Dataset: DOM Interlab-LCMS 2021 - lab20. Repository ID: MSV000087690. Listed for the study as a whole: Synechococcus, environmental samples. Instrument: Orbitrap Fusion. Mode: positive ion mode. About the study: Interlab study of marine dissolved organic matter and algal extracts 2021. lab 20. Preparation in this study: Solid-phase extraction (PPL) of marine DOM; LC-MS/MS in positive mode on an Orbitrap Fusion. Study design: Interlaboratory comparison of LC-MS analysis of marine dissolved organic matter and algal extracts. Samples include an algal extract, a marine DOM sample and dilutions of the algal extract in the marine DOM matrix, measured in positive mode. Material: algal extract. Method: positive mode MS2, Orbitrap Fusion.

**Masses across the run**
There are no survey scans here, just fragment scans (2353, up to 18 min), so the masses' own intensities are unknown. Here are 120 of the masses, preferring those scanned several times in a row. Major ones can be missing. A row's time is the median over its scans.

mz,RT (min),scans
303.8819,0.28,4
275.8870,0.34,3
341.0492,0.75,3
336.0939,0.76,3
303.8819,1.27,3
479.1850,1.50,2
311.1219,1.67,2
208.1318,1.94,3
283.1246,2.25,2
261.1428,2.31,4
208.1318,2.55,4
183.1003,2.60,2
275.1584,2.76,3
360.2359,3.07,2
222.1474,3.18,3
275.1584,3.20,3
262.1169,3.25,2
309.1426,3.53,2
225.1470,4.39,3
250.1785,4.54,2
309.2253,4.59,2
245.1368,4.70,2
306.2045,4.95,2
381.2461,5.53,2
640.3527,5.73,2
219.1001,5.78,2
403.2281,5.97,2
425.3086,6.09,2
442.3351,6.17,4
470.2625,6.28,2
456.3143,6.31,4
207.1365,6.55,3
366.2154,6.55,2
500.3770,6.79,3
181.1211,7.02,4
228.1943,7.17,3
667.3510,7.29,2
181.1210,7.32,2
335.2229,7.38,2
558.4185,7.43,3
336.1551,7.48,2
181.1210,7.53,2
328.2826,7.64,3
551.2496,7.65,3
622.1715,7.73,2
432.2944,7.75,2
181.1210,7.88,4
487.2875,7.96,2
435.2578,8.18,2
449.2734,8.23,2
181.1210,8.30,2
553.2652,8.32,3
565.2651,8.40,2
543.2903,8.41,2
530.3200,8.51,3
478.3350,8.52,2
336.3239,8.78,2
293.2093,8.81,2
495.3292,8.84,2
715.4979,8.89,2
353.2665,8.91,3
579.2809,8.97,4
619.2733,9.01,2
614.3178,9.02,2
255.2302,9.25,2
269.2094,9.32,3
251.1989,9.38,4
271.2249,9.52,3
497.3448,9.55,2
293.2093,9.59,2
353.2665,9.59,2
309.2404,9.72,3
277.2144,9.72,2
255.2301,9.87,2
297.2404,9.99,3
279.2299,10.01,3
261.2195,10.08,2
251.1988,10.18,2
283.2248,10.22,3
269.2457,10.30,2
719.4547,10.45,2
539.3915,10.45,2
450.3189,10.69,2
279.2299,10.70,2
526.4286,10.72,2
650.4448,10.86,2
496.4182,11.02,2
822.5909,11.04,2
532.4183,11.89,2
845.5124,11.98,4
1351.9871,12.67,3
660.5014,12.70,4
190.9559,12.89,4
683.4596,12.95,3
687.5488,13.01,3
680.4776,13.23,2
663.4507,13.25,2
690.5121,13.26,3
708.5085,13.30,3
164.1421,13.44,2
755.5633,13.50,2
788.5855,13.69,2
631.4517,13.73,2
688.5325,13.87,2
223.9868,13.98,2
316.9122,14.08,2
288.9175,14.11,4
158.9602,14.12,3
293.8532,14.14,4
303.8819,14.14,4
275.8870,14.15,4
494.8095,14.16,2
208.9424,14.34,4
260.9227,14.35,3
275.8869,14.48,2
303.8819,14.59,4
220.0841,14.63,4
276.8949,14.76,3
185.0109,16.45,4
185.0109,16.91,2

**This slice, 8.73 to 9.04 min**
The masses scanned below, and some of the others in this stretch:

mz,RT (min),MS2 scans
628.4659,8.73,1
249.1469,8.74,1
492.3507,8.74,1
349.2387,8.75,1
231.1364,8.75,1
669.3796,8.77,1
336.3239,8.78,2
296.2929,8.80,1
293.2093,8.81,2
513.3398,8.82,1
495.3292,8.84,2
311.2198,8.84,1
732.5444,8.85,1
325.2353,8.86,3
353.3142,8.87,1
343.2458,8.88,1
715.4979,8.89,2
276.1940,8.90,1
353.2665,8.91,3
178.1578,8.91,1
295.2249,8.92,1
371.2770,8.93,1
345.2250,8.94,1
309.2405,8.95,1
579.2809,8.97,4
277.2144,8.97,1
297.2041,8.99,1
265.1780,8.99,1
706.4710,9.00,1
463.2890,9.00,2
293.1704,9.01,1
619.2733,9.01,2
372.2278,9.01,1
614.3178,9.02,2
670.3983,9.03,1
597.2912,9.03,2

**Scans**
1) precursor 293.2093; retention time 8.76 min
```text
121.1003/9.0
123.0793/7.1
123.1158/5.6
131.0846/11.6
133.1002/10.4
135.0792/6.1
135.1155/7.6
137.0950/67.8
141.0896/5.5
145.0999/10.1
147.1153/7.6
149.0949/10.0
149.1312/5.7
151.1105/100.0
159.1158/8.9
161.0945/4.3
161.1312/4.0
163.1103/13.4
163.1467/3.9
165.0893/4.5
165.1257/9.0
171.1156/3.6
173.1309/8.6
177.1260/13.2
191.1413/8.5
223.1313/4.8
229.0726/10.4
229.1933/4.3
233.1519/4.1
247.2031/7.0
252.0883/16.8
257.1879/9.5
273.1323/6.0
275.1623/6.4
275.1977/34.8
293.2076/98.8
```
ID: Composition C18H29O3+; not identified further. (p = 1.00).
Peaks: 121.1003 C9H13+; 123.0793 C8H11O+; 123.1158 C9H15+; 131.0846 C10H11+; 133.1002 C10H13+; 135.0792 C9H11O+; 135.1155 C10H15+; 137.0950 C9H13O+; 141.0896 C8H13O2+; 145.0999 C11H13+; 147.1153 C11H15+; 149.0949 C10H13O+; 149.1312 C11H17+; 151.1105 C10H15O+; 159.1158 C12H15+; 161.0945 C11H13O+; 161.1312 C12H17+; 163.1103 C11H15O+; 165.0893 C10H13O2+; 165.1257 C11H17O+; 173.1309 C13H17+; 177.1260 C12H17O+; 191.1413 C13H19O+; 223.1313 C13H19O3+; 229.1933 C17H25+; 233.1519 C15H21O2+; 247.2031 C17H27O+; 257.1879 C18H25O+; 275.1977 C18H27O2+; 293.2076 C18H29O3+ (precursor)

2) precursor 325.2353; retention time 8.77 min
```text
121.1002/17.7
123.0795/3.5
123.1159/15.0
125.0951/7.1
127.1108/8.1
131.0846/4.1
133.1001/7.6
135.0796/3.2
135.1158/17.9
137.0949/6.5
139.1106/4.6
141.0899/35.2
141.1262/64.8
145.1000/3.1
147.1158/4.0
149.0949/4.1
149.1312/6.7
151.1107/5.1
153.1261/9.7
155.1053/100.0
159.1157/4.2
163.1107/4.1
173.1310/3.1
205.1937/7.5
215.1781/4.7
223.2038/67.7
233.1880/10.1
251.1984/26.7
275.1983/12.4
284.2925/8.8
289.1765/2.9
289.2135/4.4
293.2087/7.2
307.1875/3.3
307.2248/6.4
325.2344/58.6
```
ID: Ion formula probably C19H33O4+. (p = 0.79).
Peaks: 121.1002 C9H13+; 123.1159 C9H15+; 125.0951 C8H13O+; 127.1108 C8H15O+; 131.0846 C10H11+; 133.1001 C10H13+; 135.1158 C10H15+; 137.0949 C9H13O+; 139.1106 C9H15O+; 141.0899 C8H13O2+; 141.1262 C9H17O+; 147.1158 C11H15+; 149.0949 C10H13O+; 149.1312 C11H17+; 151.1107 C10H15O+; 153.1261 C10H17O+; 155.1053 C9H15O2+; 159.1157 C12H15+; 163.1107 C11H15O+; 205.1937 C15H25+; 215.1781 C16H23+; 223.2038 C15H27O+; 233.1880 C16H25O+; 251.1984 C16H27O2+; 275.1983 C18H27O2+; 289.2135 C19H29O2+; 293.2087 C18H29O3+; 307.2248 C19H31O3+; 325.2344 C19H33O4+ (precursor)

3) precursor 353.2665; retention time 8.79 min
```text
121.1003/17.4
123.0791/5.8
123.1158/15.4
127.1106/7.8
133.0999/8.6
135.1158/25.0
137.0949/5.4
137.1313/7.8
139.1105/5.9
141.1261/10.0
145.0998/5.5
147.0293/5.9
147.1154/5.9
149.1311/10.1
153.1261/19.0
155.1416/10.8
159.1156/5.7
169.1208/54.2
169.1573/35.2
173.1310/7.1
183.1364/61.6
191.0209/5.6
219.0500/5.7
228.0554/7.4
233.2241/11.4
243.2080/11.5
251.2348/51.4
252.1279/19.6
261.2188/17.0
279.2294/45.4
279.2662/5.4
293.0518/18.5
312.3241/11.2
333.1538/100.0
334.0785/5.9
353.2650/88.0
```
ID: Composition C21H37O4+; not identified further. A better scan would help confirm this. (p = 0.94).
Peaks: 121.1003 C9H13+; 123.0791 C8H11O+; 123.1158 C9H15+; 127.1106 C8H15O+; 133.0999 C10H13+; 135.1158 C10H15+; 137.0949 C9H13O+; 137.1313 C10H17+; 139.1105 C9H15O+; 141.1261 C9H17O+; 145.0998 C11H13+; 147.1154 C11H15+; 149.1311 C11H17+; 153.1261 C10H17O+; 155.1416 C10H19O+; 159.1156 C12H15+; 169.1208 C10H17O2+; 169.1573 C11H21O+; 173.1310 C13H17+; 183.1364 C11H19O2+; 233.2241 C17H29+; 243.2080 C18H27+; 251.2348 C17H31O+; 261.2188 C18H29O+; 279.2294 C18H31O2+; 279.2662 C19H35O+; 353.2650 C21H37O4+ (precursor)

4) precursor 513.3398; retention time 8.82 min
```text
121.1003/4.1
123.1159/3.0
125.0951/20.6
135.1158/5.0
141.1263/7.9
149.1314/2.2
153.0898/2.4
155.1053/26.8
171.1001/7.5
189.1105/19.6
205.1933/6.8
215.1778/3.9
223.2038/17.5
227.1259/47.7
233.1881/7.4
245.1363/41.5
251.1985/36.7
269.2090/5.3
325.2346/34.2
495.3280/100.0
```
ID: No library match. Candidate ion formulas, none certain: C28H49O8+ 0.63. The first would be C28H48O8 as [M+H]+. Assuming C28H49O8+: assigned product ions: 495.3280 C28H47O7+, 325.2346 C19H33O4+, 269.2090 C16H29O3+, 251.1985 C16H27O2+, 245.1363 C12H21O5+, 233.1881 C16H25O+, 227.1259 C12H19O4+, 223.2038 C15H27O+, 205.1933 C15H25+, 189.1105 C9H17O4+, 171.1001 C9H15O3+, 155.1053 C9H15O2+, 141.1263 C9H17O+, 135.1158 C10H15+, 125.0951 C8H13O+, 121.1003 C9H13+. Mass differences fit H2O to 495.3280.

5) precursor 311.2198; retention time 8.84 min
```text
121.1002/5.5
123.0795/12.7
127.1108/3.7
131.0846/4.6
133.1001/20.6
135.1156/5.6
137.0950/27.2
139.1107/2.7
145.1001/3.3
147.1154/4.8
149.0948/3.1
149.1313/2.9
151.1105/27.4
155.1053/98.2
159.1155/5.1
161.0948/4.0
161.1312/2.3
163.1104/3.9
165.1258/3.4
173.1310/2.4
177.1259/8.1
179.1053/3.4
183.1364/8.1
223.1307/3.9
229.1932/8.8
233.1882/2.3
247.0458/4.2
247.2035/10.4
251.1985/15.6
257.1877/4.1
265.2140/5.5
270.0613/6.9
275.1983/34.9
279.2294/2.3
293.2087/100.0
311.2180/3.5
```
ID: Composition C18H31O4+; not identified further. Possibly formed in the source. (p = 1.00).
Peaks: 121.1002 C9H13+; 123.0795 C8H11O+; 131.0846 C10H11+; 133.1001 C10H13+; 135.1156 C10H15+; 137.0950 C9H13O+; 147.1154 C11H15+; 151.1105 C10H15O+; 155.1053 C9H15O2+; 159.1155 C12H15+; 161.0948 C11H13O+; 177.1259 C12H17O+; 183.1364 C11H19O2+; 229.1932 C17H25+; 247.2035 C17H27O+; 251.1985 C16H27O2+; 257.1877 C18H25O+; 265.2140 C17H29O2+; 275.1983 C18H27O2+; 293.2087 C18H29O3+; 311.2180 C18H31O4+ (precursor)

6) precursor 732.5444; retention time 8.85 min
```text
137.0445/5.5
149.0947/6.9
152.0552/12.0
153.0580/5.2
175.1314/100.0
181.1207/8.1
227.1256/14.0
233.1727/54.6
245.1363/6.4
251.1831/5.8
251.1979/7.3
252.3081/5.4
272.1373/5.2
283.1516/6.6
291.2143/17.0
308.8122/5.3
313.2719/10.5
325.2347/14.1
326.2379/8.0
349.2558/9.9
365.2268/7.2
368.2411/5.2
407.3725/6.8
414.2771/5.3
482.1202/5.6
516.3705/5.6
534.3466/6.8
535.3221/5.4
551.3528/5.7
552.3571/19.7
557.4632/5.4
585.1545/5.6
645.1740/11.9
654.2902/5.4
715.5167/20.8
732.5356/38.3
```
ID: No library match. Candidate ion formulas, none certain: C40H75N3NaO7+ 0.12. Mass differences fit NH3 to 715.5167. Low-mass fragments fit 149.0947 C10H13O+, 137.0445 C5H5N4O+.

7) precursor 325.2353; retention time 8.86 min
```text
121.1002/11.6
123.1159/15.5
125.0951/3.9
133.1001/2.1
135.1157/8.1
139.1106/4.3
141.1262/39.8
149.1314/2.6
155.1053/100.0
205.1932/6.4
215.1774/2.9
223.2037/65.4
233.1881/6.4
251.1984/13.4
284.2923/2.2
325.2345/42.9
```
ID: Ion formula probably C19H33O4+. (p = 0.79).
Peaks: 121.1002 C9H13+; 123.1159 C9H15+; 135.1157 C10H15+; 139.1106 C9H15O+; 141.1262 C9H17O+; 155.1053 C9H15O2+; 205.1932 C15H25+; 223.2037 C15H27O+; 233.1881 C16H25O+; 251.1984 C16H27O2+; 325.2345 C19H33O4+ (precursor)

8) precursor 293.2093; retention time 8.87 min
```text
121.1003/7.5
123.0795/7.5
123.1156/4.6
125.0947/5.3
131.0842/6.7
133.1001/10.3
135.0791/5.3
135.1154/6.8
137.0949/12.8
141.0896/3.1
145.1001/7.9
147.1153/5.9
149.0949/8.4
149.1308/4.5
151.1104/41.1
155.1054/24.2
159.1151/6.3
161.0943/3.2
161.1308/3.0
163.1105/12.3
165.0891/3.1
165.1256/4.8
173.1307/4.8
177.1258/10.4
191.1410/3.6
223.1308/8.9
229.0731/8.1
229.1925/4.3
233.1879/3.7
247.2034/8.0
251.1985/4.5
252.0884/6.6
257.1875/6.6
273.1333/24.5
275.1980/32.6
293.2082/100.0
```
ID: Composition C18H29O3+; not identified further. Possibly formed in the source. (p = 1.00).
Peaks: 121.1003 C9H13+; 123.0795 C8H11O+; 123.1156 C9H15+; 125.0947 C8H13O+; 131.0842 C10H11+; 133.1001 C10H13+; 135.0791 C9H11O+; 135.1154 C10H15+; 137.0949 C9H13O+; 141.0896 C8H13O2+; 145.1001 C11H13+; 147.1153 C11H15+; 149.0949 C10H13O+; 149.1308 C11H17+; 151.1104 C10H15O+; 155.1054 C9H15O2+; 159.1151 C12H15+; 161.0943 C11H13O+; 161.1308 C12H17+; 163.1105 C11H15O+; 165.0891 C10H13O2+; 165.1256 C11H17O+; 173.1307 C13H17+; 177.1258 C12H17O+; 191.1410 C13H19O+; 223.1308 C13H19O3+; 229.1925 C17H25+; 233.1879 C16H25O+; 247.2034 C17H27O+; 251.1985 C16H27O2+; 257.1875 C18H25O+; 275.1980 C18H27O2+; 293.2082 C18H29O3+ (precursor)

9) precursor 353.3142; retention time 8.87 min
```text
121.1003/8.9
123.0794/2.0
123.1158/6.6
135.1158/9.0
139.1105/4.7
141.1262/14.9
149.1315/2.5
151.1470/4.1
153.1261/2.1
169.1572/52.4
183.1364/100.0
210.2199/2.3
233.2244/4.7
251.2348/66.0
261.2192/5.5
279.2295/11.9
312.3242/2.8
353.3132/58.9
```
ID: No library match. Formula: undetermined. Low-mass fragments fit 169.1572 C11H21O+, 141.1262 C9H17O+, 135.1158 C10H15+, 123.1158 C9H15+, 121.1003 C9H13+.

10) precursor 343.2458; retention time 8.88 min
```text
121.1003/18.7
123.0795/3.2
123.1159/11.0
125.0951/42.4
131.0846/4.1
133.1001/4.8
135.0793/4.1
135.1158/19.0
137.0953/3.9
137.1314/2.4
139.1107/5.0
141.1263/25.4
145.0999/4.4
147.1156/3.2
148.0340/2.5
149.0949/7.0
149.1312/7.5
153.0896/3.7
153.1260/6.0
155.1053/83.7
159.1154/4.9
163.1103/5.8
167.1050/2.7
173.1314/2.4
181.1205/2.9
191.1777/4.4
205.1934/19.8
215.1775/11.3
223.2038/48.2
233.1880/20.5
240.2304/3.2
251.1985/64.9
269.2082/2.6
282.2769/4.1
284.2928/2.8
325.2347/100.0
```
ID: Tentatively the lipid MG 16:2;O (C19H34O5, [M+H]+). (p = 0.53).
Peaks: 121.1003 C9H13+; 123.1159 C9H15+; 125.0951 C8H13O+; 131.0846 C10H11+; 133.1001 C10H13+; 135.0793 C9H11O+; 135.1158 C10H15+; 139.1107 C9H15O+; 141.1263 C9H17O+; 145.0999 C11H13+; 149.0949 C10H13O+; 149.1312 C11H17+; 153.1260 C10H17O+; 155.1053 C9H15O2+; 159.1154 C12H15+; 163.1103 C11H15O+; 191.1777 C14H23+; 205.1934 C15H25+; 215.1775 C16H23+; 223.2038 C15H27O+; 233.1880 C16H25O+; 251.1985 C16H27O2+; 325.2347 C19H33O4+

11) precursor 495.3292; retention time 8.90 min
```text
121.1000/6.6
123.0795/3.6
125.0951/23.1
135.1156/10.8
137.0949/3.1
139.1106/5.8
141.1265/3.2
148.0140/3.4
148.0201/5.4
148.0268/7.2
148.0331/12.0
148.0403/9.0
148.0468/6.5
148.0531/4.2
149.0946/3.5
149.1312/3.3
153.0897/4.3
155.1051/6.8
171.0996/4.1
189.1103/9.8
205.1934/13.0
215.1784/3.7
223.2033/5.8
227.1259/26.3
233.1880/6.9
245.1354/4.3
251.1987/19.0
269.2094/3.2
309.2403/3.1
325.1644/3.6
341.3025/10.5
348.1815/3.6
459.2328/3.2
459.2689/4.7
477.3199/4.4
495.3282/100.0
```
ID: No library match. Candidate ion formulas, none certain: C28H47O7+ 0.60. Assuming C28H47O7+: assigned product ions: 341.3025 C21H41O3+, 309.2403 C19H33O3+, 269.2094 C16H29O3+, 251.1987 C16H27O2+, 245.1354 C12H21O5+, 233.1880 C16H25O+, 227.1259 C12H19O4+, 223.2033 C15H27O+, 215.1784 C16H23+, 205.1934 C15H25+, 189.1103 C9H17O4+, 171.0996 C9H15O3+, 155.1051 C9H15O2+, 153.0897 C9H13O2+, 149.1312 C11H17+, 149.0946 C10H13O+, 141.1265 C9H17O+, 139.1106 C9H15O+, 137.0949 C9H13O+, 135.1156 C10H15+, 125.0951 C8H13O+, 123.0795 C8H11O+, 121.1000 C9H13+.

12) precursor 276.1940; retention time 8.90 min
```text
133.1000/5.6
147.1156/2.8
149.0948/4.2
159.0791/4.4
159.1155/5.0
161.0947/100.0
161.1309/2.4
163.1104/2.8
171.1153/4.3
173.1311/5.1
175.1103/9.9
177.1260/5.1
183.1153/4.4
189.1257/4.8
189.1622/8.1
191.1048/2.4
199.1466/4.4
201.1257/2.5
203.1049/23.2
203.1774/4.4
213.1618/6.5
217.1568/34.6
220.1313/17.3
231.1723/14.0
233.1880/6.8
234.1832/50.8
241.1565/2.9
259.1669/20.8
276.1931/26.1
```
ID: Composition C17H26NO2+; not identified further. (p = 0.98).
Peaks: 133.1000 C10H13+; 149.0948 C10H13O+; 159.0791 C11H11O+; 159.1155 C12H15+; 161.0947 C11H13O+; 171.1153 C13H15+; 173.1311 C13H17+; 175.1103 C12H15O+; 177.1260 C12H17O+; 183.1153 C14H15+; 189.1257 C13H17O+; 189.1622 C14H21+; 199.1466 C15H19+; 203.1049 C13H15O2+; 203.1774 C15H23+; 213.1618 C16H21+; 217.1568 C15H21O+; 220.1313 C13H18NO2+; 231.1723 C16H23O+; 233.1880 C16H25O+; 234.1832 C15H24NO+; 259.1669 C17H23O2+; 276.1931 C17H26NO2+ (precursor)

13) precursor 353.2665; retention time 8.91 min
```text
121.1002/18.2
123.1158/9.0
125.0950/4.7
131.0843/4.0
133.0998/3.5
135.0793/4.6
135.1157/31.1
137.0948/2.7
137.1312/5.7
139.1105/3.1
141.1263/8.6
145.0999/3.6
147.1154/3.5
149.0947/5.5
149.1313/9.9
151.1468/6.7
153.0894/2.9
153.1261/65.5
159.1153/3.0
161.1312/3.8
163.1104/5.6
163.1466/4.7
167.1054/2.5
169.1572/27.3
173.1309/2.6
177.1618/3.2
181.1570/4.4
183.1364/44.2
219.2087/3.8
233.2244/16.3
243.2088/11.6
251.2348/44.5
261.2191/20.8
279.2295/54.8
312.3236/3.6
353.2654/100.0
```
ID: Composition C21H37O4+; not identified further. (p = 0.99).
Peaks: 121.1002 C9H13+; 123.1158 C9H15+; 125.0950 C8H13O+; 131.0843 C10H11+; 133.0998 C10H13+; 135.0793 C9H11O+; 135.1157 C10H15+; 137.0948 C9H13O+; 137.1312 C10H17+; 139.1105 C9H15O+; 141.1263 C9H17O+; 145.0999 C11H13+; 147.1154 C11H15+; 149.0947 C10H13O+; 149.1313 C11H17+; 151.1468 C11H19+; 153.0894 C9H13O2+; 153.1261 C10H17O+; 159.1153 C12H15+; 161.1312 C12H17+; 163.1104 C11H15O+; 163.1466 C12H19+; 169.1572 C11H21O+; 177.1618 C13H21+; 181.1570 C12H21O+; 183.1364 C11H19O2+; 219.2087 C16H27+; 233.2244 C17H29+; 243.2088 C18H27+; 251.2348 C17H31O+; 261.2191 C18H29O+; 279.2295 C18H31O2+; 353.2654 C21H37O4+ (precursor)

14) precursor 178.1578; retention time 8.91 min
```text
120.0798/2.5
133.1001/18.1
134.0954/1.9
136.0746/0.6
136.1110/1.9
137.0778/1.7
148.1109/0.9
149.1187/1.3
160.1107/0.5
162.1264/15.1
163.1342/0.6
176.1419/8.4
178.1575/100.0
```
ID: C12H20N+; most likely C12H19N as [M+H]+. No structure assigned. (p = 0.98). Class: Benzene and substituted derivatives.
Peaks: 120.0798 C8H10N+; 133.1001 C10H13+; 134.0954 C9H12N+; 136.1110 C9H14N+; 148.1109 C10H14N+; 162.1264 C11H16N+; 178.1575 C12H20N+ (precursor)
Chance of each structure for C12H19N [M+H]+: 2,6-Diisopropylaniline, CC(C)c1cccc(C(C)C)c1N (0.31); something else (0.69)

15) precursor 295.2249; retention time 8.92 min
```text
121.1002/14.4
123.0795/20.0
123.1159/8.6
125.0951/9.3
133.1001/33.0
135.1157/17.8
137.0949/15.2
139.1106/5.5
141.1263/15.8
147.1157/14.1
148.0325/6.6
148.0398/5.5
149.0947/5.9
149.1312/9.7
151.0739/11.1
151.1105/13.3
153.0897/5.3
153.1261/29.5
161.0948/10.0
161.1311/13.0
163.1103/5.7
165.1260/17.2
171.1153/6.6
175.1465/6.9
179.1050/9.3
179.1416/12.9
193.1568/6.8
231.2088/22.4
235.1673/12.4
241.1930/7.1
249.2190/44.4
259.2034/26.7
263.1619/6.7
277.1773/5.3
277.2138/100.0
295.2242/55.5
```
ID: Composition C18H31O3+; not identified further. (p = 1.00).
Peaks: 121.1002 C9H13+; 123.0795 C8H11O+; 123.1159 C9H15+; 125.0951 C8H13O+; 133.1001 C10H13+; 135.1157 C10H15+; 137.0949 C9H13O+; 139.1106 C9H15O+; 141.1263 C9H17O+; 147.1157 C11H15+; 149.0947 C10H13O+; 149.1312 C11H17+; 151.0739 C9H11O2+; 151.1105 C10H15O+; 153.0897 C9H13O2+; 153.1261 C10H17O+; 161.0948 C11H13O+; 161.1311 C12H17+; 163.1103 C11H15O+; 165.1260 C11H17O+; 175.1465 C13H19+; 179.1050 C11H15O2+; 179.1416 C12H19O+; 193.1568 C13H21O+; 231.2088 C17H27+; 235.1673 C15H23O2+; 241.1930 C18H25+; 249.2190 C17H29O+; 259.2034 C18H27O+; 277.2138 C18H29O2+; 295.2242 C18H31O3+ (precursor)

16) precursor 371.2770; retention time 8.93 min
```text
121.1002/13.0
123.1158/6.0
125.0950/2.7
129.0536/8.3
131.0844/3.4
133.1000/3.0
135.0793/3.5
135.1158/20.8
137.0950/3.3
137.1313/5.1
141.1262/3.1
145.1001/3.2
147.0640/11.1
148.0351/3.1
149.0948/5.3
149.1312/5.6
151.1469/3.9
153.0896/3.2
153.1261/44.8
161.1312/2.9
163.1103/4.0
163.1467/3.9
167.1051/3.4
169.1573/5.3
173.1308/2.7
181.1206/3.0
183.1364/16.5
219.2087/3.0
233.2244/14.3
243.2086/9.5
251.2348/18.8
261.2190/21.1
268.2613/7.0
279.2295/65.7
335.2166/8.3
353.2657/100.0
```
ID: C21H39O5+; most likely C21H38O5 as [M+H]+. No structure assigned. (p = 0.96).
Peaks: 121.1002 C9H13+; 123.1158 C9H15+; 129.0536 C6H9O3+; 135.1158 C10H15+; 137.1313 C10H17+; 147.0640 C6H11O4+; 149.0948 C10H13O+; 149.1312 C11H17+; 153.1261 C10H17O+; 169.1573 C11H21O+; 183.1364 C11H19O2+; 233.2244 C17H29+; 243.2086 C18H27+; 251.2348 C17H31O+; 261.2190 C18H29O+; 279.2295 C18H31O2+; 353.2657 C21H37O4+

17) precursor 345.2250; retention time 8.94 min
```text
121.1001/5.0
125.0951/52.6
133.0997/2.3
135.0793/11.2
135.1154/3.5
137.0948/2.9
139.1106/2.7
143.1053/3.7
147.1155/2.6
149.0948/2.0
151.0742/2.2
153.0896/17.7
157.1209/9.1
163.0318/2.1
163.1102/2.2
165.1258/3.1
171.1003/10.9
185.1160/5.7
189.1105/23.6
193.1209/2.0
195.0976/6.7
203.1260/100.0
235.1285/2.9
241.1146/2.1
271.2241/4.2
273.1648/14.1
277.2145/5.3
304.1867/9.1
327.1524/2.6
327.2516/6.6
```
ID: C18H33O6+; most likely C18H32O6 as [M+H]+. No structure assigned. (p = 0.98). Class: Fatty Acyls.
Peaks: 121.1001 C9H13+; 125.0951 C8H13O+; 135.0793 C9H11O+; 153.0896 C9H13O2+; 157.1209 C9H17O2+; 171.1003 C9H15O3+; 185.1160 C10H17O3+; 189.1105 C9H17O4+; 203.1260 C10H19O4+; 271.2241 C16H31O3+

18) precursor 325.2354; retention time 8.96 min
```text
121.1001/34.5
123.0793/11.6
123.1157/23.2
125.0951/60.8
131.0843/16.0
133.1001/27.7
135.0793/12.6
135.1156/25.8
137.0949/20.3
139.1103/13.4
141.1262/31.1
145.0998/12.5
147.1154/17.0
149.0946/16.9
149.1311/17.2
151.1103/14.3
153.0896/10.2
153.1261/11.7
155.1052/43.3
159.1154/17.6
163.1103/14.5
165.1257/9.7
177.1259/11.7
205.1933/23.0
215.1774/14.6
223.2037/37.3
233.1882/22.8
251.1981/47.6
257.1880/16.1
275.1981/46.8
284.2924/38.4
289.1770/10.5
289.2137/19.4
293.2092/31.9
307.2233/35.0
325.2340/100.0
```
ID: Ion formula probably C19H33O4+. (p = 0.84).
Peaks: 121.1001 C9H13+; 123.0793 C8H11O+; 123.1157 C9H15+; 125.0951 C8H13O+; 131.0843 C10H11+; 133.1001 C10H13+; 135.0793 C9H11O+; 135.1156 C10H15+; 137.0949 C9H13O+; 139.1103 C9H15O+; 141.1262 C9H17O+; 145.0998 C11H13+; 147.1154 C11H15+; 149.0946 C10H13O+; 149.1311 C11H17+; 151.1103 C10H15O+; 153.0896 C9H13O2+; 153.1261 C10H17O+; 155.1052 C9H15O2+; 159.1154 C12H15+; 163.1103 C11H15O+; 165.1257 C11H17O+; 177.1259 C12H17O+; 205.1933 C15H25+; 215.1774 C16H23+; 223.2037 C15H27O+; 233.1882 C16H25O+; 251.1981 C16H27O2+; 257.1880 C18H25O+; 275.1981 C18H27O2+; 289.2137 C19H29O2+; 293.2092 C18H29O3+; 307.2233 C19H31O3+; 325.2340 C19H33O4+ (precursor)

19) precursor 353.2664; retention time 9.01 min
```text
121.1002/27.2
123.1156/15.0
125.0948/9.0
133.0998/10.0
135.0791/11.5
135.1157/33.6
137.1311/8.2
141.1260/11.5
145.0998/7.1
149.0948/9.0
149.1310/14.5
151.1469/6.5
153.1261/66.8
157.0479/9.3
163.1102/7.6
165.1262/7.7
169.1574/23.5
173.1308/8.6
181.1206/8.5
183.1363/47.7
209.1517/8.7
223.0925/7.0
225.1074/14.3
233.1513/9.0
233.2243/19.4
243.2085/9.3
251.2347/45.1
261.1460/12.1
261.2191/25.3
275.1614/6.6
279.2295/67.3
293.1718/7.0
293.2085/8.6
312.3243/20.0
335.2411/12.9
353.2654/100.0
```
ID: Comes out with scan 16, and together they fit one molecule, C21H38O5, as [M+H]+ there and [M+H-H2O]+ here. The ion is then C21H37O4+.
Peaks: 121.1002 C9H13+; 123.1156 C9H15+; 125.0948 C8H13O+; 133.0998 C10H13+; 135.0791 C9H11O+; 135.1157 C10H15+; 137.1311 C10H17+; 141.1260 C9H17O+; 145.0998 C11H13+; 149.0948 C10H13O+; 149.1310 C11H17+; 151.1469 C11H19+; 153.1261 C10H17O+; 157.0479 C7H9O4+; 163.1102 C11H15O+; 165.1262 C11H17O+; 169.1574 C11H21O+; 173.1308 C13H17+; 181.1206 C11H17O2+; 183.1363 C11H19O2+; 209.1517 C13H21O2+; 233.2243 C17H29+; 243.2085 C18H27+; 251.2347 C17H31O+; 261.2191 C18H29O+; 279.2295 C18H31O2+; 293.2085 C18H29O3+; 353.2654 C21H37O4+ (precursor)

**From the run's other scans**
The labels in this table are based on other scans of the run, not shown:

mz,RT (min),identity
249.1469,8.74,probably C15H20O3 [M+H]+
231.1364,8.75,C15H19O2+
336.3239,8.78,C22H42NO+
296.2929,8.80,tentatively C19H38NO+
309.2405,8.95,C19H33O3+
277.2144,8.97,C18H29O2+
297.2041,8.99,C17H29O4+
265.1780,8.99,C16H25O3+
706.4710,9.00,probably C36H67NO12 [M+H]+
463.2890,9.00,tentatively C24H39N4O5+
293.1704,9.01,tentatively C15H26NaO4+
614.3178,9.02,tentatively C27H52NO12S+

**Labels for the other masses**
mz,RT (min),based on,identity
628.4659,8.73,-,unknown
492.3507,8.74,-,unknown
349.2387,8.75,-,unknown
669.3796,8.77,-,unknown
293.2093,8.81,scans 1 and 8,C18H29O3+
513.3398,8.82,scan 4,unknown
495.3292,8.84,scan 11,unknown
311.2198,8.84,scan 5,C18H31O4+
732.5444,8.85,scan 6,unknown
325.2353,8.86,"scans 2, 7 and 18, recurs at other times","tentatively C19H33O4+ (perhaps background, or a peak's tail)"
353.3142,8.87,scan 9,unknown
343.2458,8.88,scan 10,"tentatively MG 16:2;O, C19H34O5 [M+H]+"
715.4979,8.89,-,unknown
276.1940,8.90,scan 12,C17H26NO2+
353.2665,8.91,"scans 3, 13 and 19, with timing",probably [M+H-H2O]+ of the molecule that gives 371.2770 (C21H38O5)
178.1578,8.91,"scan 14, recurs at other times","probably C12H19N [M+H]+ (perhaps background, or a peak's tail)"
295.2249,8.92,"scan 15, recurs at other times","C18H31O3+ (perhaps background, or a peak's tail)"
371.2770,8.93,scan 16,probably C21H38O5 [M+H]+
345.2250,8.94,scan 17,probably C18H32O6 [M+H]+
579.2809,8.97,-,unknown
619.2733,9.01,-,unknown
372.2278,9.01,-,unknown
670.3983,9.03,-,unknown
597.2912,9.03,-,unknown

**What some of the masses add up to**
- At 8.93 min, 2 masses probably come from one molecule, C21H38O5: 371.2770 [M+H]+ and 353.2665 [M+H-H2O]+.